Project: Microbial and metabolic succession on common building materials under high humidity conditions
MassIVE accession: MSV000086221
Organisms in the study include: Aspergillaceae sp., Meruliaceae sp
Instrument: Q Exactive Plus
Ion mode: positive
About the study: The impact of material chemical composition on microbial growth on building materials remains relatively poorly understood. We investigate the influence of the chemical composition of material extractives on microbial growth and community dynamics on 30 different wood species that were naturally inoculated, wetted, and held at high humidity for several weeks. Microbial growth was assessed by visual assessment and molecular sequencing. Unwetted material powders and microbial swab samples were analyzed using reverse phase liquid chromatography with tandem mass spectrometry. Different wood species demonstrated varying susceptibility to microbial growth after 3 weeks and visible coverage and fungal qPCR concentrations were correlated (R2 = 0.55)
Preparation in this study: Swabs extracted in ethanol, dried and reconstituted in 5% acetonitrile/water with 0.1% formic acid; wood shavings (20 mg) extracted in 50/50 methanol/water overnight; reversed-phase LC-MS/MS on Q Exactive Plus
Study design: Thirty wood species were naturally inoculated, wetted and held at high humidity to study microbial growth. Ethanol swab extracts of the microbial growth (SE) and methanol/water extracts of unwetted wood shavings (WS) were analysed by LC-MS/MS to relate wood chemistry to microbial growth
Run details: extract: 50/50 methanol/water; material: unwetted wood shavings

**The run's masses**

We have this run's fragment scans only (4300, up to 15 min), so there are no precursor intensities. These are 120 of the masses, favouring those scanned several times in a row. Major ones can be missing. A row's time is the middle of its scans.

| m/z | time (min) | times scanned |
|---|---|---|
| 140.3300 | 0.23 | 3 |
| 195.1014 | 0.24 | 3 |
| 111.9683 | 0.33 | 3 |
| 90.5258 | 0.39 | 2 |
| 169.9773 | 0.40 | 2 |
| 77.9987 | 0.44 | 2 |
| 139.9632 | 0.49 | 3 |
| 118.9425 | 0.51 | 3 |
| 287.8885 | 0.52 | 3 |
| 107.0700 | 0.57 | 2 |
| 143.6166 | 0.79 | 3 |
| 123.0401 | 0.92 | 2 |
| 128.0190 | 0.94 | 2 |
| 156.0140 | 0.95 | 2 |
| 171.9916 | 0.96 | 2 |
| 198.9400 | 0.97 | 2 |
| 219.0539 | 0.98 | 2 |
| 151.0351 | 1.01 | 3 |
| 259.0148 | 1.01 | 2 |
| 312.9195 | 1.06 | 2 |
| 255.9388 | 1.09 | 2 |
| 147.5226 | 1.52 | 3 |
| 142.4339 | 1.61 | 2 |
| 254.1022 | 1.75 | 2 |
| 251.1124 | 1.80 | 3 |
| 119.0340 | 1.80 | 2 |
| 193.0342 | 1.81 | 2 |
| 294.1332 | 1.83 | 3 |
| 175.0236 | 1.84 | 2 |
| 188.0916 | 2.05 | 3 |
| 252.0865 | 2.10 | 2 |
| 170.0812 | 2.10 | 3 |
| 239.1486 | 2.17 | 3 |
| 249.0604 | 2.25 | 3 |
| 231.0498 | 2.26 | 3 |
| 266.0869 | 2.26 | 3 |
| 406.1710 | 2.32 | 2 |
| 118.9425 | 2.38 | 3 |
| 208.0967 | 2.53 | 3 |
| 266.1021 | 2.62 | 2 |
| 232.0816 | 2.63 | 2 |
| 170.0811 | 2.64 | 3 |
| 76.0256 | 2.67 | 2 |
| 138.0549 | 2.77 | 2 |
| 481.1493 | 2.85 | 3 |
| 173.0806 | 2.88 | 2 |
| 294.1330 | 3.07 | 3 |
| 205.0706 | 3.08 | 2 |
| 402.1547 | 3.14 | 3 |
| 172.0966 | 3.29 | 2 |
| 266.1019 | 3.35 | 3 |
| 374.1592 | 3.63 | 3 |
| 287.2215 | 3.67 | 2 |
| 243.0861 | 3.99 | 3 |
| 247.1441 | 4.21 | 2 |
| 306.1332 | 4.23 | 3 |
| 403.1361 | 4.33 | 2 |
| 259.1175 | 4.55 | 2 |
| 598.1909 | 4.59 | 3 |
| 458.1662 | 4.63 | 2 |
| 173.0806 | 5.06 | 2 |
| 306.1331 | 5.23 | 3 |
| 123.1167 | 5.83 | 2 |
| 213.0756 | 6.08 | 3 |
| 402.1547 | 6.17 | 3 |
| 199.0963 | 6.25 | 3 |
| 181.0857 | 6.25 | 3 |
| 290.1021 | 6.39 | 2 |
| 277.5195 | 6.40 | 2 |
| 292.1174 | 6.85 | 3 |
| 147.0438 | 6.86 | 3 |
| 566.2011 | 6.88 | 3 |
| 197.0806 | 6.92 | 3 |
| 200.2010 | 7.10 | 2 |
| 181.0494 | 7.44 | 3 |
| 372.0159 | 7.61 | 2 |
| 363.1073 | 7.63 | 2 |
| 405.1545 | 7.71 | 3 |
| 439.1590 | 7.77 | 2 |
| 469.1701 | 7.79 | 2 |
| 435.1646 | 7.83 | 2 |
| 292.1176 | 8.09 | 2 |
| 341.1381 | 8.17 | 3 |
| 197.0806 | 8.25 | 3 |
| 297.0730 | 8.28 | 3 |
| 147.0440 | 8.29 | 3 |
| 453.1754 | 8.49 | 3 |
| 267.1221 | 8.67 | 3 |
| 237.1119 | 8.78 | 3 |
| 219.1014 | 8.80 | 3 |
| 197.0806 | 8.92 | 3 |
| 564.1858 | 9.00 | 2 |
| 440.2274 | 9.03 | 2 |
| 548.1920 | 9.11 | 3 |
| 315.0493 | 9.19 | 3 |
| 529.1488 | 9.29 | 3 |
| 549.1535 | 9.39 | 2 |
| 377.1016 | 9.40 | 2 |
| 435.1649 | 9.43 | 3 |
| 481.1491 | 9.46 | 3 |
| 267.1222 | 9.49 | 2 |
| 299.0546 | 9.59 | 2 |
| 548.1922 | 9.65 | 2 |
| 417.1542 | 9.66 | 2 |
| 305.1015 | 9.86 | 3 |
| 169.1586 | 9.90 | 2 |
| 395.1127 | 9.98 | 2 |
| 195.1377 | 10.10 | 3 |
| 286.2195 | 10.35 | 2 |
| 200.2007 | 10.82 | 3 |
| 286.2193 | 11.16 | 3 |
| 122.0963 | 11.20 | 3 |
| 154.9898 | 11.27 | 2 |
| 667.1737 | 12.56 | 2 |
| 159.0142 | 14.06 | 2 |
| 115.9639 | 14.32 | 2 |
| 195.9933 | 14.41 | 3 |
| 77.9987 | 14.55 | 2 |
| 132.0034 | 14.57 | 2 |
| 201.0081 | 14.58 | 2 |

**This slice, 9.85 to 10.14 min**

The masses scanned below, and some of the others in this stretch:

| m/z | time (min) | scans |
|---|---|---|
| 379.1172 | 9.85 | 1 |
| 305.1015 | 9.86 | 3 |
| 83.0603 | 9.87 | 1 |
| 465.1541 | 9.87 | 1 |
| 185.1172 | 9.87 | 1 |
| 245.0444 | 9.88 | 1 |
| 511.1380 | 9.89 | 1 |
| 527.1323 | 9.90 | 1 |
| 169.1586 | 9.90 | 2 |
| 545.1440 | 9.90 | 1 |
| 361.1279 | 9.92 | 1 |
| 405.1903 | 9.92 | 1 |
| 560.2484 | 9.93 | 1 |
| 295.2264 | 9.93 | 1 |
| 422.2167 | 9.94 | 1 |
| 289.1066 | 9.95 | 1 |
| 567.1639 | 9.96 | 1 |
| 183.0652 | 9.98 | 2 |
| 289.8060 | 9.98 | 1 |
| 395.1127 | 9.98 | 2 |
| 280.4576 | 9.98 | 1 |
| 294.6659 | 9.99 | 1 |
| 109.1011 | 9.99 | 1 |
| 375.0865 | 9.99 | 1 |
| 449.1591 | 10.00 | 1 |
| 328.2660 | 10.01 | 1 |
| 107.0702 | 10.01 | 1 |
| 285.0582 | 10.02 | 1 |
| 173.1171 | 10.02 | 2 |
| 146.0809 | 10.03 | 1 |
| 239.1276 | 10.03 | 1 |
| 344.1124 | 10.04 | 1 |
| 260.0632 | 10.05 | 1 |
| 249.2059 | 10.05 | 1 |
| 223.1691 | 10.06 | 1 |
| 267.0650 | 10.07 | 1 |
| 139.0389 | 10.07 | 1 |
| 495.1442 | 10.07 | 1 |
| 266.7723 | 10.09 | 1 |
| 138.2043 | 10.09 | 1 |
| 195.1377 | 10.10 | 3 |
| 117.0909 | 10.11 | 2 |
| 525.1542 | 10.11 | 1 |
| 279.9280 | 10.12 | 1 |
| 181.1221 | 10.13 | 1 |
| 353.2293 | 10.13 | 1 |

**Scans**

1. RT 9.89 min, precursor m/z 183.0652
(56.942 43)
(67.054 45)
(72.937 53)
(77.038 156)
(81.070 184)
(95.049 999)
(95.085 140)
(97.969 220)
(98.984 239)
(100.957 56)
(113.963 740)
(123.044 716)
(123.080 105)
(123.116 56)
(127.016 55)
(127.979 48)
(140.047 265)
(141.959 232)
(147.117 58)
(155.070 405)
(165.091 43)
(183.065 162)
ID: Likely formula C9H10O4 ([M+H]+, ion C9H11O4+).
Candidates for C9H10O4 [M+H]+, with the chance of each: Syringaldehyde, COc1cc(C=O)cc(OC)c1O (19%); something else (81%)
Peak assignments: 183.065 C9H11O4+ (precursor); 155.070 C8H11O3+ (CO lost); 140.047 C7H8O3+•; 123.044 C7H7O2+ (C2H4O2 lost); 95.085 C7H11+ (C2O4 lost); 95.049 C6H7O+ (C3H4O3 lost); 81.070 C6H9+ (C3H2O4 lost); 77.038 C6H5+ (C3H6O4 lost); 67.054 C5H7+ (C4H4O4 lost)

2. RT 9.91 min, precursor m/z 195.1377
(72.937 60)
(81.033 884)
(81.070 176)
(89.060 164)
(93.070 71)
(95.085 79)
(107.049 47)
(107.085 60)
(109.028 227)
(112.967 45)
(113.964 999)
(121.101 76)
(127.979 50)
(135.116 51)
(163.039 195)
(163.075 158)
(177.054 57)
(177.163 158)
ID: Likely formula C12H18O2 ([M+H]+, ion C12H19O2+). Much of the strong signal is not assigned to this ion.

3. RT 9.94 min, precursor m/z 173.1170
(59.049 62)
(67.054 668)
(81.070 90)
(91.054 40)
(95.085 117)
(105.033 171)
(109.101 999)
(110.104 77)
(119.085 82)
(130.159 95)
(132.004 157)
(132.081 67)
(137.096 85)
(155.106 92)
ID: Level 3: related to FA 9:2, with +H2O (+18.0106 Da). (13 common, 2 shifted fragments) That gives C9H17O3+. The formula is firmer than the structure.
Peak assignments: 155.106 C9H15O2+ (H2O lost); 137.096 C9H13O+ (2 H2O lost); 119.085 C9H11+ (3 H2O lost); 109.101 C8H13+ (CH2O2 + H2O lost); 95.085 C7H11+ (C2H6O3 lost); 91.054 C7H7+; 81.070 C6H9+ (C3H8O3 lost); 67.054 C5H7+ (C4H10O3 lost); 59.049 C3H7O+ (C6H10O2 lost)

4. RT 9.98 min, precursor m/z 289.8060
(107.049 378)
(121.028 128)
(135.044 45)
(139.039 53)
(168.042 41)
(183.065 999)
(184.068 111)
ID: No confident formula. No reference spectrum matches.

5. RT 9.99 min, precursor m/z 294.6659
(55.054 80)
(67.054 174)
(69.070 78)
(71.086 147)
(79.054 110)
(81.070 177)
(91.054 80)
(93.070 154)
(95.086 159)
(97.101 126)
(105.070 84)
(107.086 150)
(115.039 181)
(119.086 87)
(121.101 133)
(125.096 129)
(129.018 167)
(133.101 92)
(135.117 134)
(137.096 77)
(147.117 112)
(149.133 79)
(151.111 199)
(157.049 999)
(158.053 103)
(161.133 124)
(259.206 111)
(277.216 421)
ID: Fragments with one fitting formula: 93.070 C7H9+, 91.054 C7H7+, 81.070 C6H9+, 79.054 C6H7+, 71.086 C5H11+, 69.070 C5H9+, 67.054 C5H7+, 55.054 C4H7+. No confident formula. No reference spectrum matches.

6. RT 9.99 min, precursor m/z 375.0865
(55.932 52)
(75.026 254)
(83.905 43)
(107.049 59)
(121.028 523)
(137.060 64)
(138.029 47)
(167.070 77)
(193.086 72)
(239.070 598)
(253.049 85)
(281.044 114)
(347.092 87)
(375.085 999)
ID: Mass differences fit CO to 347.092. Fragments with one fitting formula: 167.070 C9H11O3+, 138.029 C5H4N3O2+, 137.060 C8H9O2+, 107.049 C7H7O+. Ranked ion formulas (unconfirmed): C15H15N6O4S+, score 0.37. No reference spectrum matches.

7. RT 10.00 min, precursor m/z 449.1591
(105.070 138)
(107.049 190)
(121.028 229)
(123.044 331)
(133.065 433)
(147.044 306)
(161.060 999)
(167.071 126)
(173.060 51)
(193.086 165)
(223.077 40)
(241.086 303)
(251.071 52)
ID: Fragments with one fitting formula: 123.044 C7H7O2+, 107.049 C7H7O+, 105.070 C8H9+. No confident formula. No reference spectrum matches. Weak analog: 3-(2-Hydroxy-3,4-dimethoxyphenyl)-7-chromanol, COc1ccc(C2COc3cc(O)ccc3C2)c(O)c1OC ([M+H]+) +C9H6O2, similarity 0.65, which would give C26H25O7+.

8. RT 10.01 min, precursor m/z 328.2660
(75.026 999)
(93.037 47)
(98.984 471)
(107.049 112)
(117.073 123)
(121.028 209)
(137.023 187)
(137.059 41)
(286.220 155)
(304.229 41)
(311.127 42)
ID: Mass differences fit C3H6 to 286.220. Fragments with one fitting formula: 107.049 C7H7O+. No confident formula. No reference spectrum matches.

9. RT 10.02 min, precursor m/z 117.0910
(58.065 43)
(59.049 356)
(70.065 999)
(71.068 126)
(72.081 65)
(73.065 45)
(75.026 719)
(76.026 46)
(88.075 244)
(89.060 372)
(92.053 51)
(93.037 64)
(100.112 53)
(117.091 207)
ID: Mass differences fit C2H4 to 89.060. Fragments with one fitting formula: 89.060 C4H9O2+, 88.075 C4H10NO+, 72.081 C4H10N+, 70.065 C4H8N+, 59.049 C3H7O+. Possible markers: 89.060 (polyethylene glycol unit), 70.065 (proline immonium). No confident formula. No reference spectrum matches.

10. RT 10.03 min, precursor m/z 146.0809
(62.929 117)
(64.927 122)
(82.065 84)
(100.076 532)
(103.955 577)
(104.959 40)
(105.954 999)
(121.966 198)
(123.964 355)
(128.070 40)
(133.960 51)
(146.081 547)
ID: Ion formula probably C6H12NO3+. Much of the strong signal is not assigned to this ion.

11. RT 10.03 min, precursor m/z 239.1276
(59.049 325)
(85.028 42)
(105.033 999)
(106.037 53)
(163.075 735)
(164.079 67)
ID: Likely formula C13H18O4 ([M+H]+, ion C13H19O4+). Likely class: Benzene and substituted derivatives.
Peak assignments: 163.075 C10H11O2+ (C3H8O2 lost); 105.033 C7H5O+ (C6H14O3 lost); 85.028 C4H5O2+ (C9H14O2 lost); 59.049 C3H7O+ (C10H12O3 lost)

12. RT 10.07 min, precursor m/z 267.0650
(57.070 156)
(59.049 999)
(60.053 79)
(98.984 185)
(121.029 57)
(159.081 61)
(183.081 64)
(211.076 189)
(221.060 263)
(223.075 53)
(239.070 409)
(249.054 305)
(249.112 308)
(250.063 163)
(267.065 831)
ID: The ion is C16H11O4+.

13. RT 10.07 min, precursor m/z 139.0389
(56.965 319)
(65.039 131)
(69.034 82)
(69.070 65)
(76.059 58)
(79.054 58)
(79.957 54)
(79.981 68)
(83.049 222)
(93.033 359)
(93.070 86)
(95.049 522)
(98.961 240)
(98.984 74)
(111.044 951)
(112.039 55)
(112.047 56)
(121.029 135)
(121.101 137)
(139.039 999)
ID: Tentatively 3,4-Dihydroxybenzaldehyde, O=Cc1ccc(O)c(O)c1 or a related isomer (C7H6O3, [M+H]+).
Candidates for C7H6O3 [M+H]+, with the chance of each: 3,4-Dihydroxybenzaldehyde, O=Cc1ccc(O)c(O)c1 (29%); 2,3-Dihydroxybenzaldehyde, O=Cc1cccc(O)c1O (6%); 2,5-Dihydroxybenzaldehyde, O=Cc1cc(O)ccc1O (4%); something else (61%)
Peak assignments: 139.039 C7H7O3+ (precursor); 121.029 C7H5O2+ (H2O lost); 111.044 C6H7O2+ (CO lost); 95.049 C6H7O+ (CO2 lost); 93.033 C6H5O+ (CH2O2 lost); 83.049 C5H7O+ (C2O2 lost); 69.034 C4H5O+ (C3H2O2 lost); 65.039 C5H5+ (C2H2O3 lost)

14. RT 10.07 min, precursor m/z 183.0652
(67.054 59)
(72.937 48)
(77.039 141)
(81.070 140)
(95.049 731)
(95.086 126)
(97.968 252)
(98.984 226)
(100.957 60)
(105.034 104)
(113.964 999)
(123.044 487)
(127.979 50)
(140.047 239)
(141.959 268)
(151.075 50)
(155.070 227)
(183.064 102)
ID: Likely formula C9H10O4 ([M+H]+, ion C9H11O4+).
Candidates for C9H10O4 [M+H]+, with the chance of each: Syringaldehyde, COc1cc(C=O)cc(OC)c1O (19%); something else (81%)
Peak assignments: 183.064 C9H11O4+ (precursor); 155.070 C8H11O3+ (CO lost); 140.047 C7H8O3+•; 123.044 C7H7O2+ (C2H4O2 lost); 105.034 C7H5O+ (C2H6O3 lost); 95.086 C7H11+ (C2O4 lost); 95.049 C6H7O+ (C3H4O3 lost); 81.070 C6H9+ (C3H2O4 lost); 77.039 C6H5+ (C3H6O4 lost); 67.054 C5H7+ (C4H4O4 lost)

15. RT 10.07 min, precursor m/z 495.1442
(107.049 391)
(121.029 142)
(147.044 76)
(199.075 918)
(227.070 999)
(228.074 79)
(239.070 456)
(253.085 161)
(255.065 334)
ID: Ion formula probably C30H23O7+. Another ion of the same compound would help confirm this.
Peak assignments: 255.065 C15H11O4+; 253.085 C16H13O3+; 239.070 C15H11O3+; 227.070 C14H11O3+; 199.075 C13H11O2+; 147.044 C9H7O2+; 121.029 C7H5O2+; 107.049 C7H7O+

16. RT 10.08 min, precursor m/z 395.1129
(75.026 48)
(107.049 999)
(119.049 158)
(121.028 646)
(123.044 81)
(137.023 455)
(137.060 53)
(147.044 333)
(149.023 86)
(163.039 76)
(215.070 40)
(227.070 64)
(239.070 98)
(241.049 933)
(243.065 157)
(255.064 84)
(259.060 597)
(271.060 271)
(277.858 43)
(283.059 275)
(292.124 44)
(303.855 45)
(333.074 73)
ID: Likely formula C22H18O7 ([M+H]+, ion C22H19O7+).
Peak assignments: 333.074 C20H13O5+ (C2H6O2 lost); 283.059 C16H11O5+ (C6H8O2 lost); 271.060 C15H11O5+ (C7H8O2 lost); 259.060 C14H11O5+ (C8H8O2 lost); 255.064 C15H11O4+ (C7H8O3 lost); 243.065 C14H11O4+ (C8H8O3 lost); 241.049 C14H9O4+ (C8H10O3 lost); 239.070 C15H11O3+ (C7H8O4 lost); 227.070 C14H11O3+ (C8H8O4 lost); 215.070 C13H11O3+ (C9H8O4 lost); 163.039 C9H7O3+; 149.023 C8H5O3+; 147.044 C9H7O2+; 137.060 C8H9O2+; 137.023 C7H5O3+; 123.044 C7H7O2+; 121.028 C7H5O2+; 119.049 C8H7O+; 107.049 C7H7O+

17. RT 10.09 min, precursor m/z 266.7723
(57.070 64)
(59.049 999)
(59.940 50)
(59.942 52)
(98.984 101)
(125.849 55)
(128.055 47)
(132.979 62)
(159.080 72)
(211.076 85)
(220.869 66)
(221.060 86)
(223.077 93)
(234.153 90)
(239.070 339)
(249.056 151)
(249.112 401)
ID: Fragments with one fitting formula: 59.049 C3H7O+, 57.070 C4H9+. No confident formula. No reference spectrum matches.

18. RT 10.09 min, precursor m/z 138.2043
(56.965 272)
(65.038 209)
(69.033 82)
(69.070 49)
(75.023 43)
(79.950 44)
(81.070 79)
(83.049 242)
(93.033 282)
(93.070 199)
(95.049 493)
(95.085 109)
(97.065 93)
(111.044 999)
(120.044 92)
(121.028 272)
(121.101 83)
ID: No confident formula. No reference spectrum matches.

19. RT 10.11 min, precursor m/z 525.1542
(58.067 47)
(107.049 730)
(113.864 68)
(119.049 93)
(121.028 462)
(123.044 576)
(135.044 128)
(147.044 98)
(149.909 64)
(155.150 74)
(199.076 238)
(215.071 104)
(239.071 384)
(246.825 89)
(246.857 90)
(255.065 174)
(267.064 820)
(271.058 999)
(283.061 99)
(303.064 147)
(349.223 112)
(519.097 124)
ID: Ion formula probably C31H25O8+.
Peak assignments: 303.064 C19H11O4+; 267.064 C16H11O4+; 255.065 C15H11O4+; 199.076 C13H11O2+; 147.044 C9H7O2+; 135.044 C8H7O2+; 123.044 C7H7O2+; 121.028 C7H5O2+; 119.049 C8H7O+; 107.049 C7H7O+

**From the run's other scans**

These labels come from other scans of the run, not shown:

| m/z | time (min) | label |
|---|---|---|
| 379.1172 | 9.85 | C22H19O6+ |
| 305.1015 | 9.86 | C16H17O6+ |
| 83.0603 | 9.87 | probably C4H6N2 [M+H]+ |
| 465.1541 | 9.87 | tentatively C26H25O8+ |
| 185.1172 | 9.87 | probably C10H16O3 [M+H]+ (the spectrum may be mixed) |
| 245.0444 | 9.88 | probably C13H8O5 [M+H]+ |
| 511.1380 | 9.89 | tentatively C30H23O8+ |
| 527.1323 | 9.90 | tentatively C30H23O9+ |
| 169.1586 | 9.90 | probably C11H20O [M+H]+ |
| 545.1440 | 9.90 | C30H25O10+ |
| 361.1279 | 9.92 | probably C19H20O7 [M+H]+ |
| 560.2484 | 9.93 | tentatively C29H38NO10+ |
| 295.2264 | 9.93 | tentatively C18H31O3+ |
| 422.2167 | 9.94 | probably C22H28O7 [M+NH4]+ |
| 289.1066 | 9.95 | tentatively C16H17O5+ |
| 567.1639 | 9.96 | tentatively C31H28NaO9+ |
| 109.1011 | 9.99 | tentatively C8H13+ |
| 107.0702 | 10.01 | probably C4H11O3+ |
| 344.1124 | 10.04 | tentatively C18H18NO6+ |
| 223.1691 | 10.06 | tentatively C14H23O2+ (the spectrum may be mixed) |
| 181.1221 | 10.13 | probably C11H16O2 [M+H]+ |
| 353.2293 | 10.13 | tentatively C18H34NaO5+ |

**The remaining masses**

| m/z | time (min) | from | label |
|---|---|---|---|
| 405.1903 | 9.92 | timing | probably [M+H]+ of the molecule that gives 422.2167 (C22H28O7) |
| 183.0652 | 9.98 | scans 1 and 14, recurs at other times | probably C9H10O4 [M+H]+ (perhaps background, or a peak's tail) |
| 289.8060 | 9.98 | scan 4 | unknown |
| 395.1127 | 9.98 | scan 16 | probably C22H18O7 [M+H]+ |
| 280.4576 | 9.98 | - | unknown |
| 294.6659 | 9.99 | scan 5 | unknown |
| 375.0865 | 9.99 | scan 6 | unknown |
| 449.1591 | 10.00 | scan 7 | unknown |
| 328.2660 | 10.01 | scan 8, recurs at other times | unknown (perhaps background, or a peak's tail) |
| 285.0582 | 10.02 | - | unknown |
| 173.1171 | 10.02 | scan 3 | C9H17O3+ |
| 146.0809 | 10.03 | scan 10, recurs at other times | tentatively C6H12NO3+ (the spectrum may be mixed) (perhaps background, or a peak's tail) |
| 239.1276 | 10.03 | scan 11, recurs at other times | probably C13H18O4 [M+H]+ (perhaps background, or a peak's tail) |
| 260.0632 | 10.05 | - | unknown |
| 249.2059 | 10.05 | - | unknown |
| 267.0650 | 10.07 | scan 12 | probably C16H11O4+ |
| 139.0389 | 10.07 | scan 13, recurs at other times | tentatively 3,4-Dihydroxybenzaldehyde or an isomer, C7H6O3 [M+H]+ (perhaps background, or a peak's tail) |
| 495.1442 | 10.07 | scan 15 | tentatively C30H23O7+ |
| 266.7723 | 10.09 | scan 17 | unknown |
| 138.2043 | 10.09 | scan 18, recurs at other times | unknown (perhaps background, or a peak's tail) |
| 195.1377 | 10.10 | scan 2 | probably C12H18O2 [M+H]+ (the spectrum may be mixed) |
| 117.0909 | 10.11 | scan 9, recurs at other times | unknown (perhaps background, or a peak's tail) |
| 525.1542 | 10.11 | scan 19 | tentatively C31H25O8+ |
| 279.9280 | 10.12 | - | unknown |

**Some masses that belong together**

- At 9.94 min, 2 masses probably come from one molecule, C22H28O7: 422.2167 [M+NH4]+ and 405.1903 [M+H]+.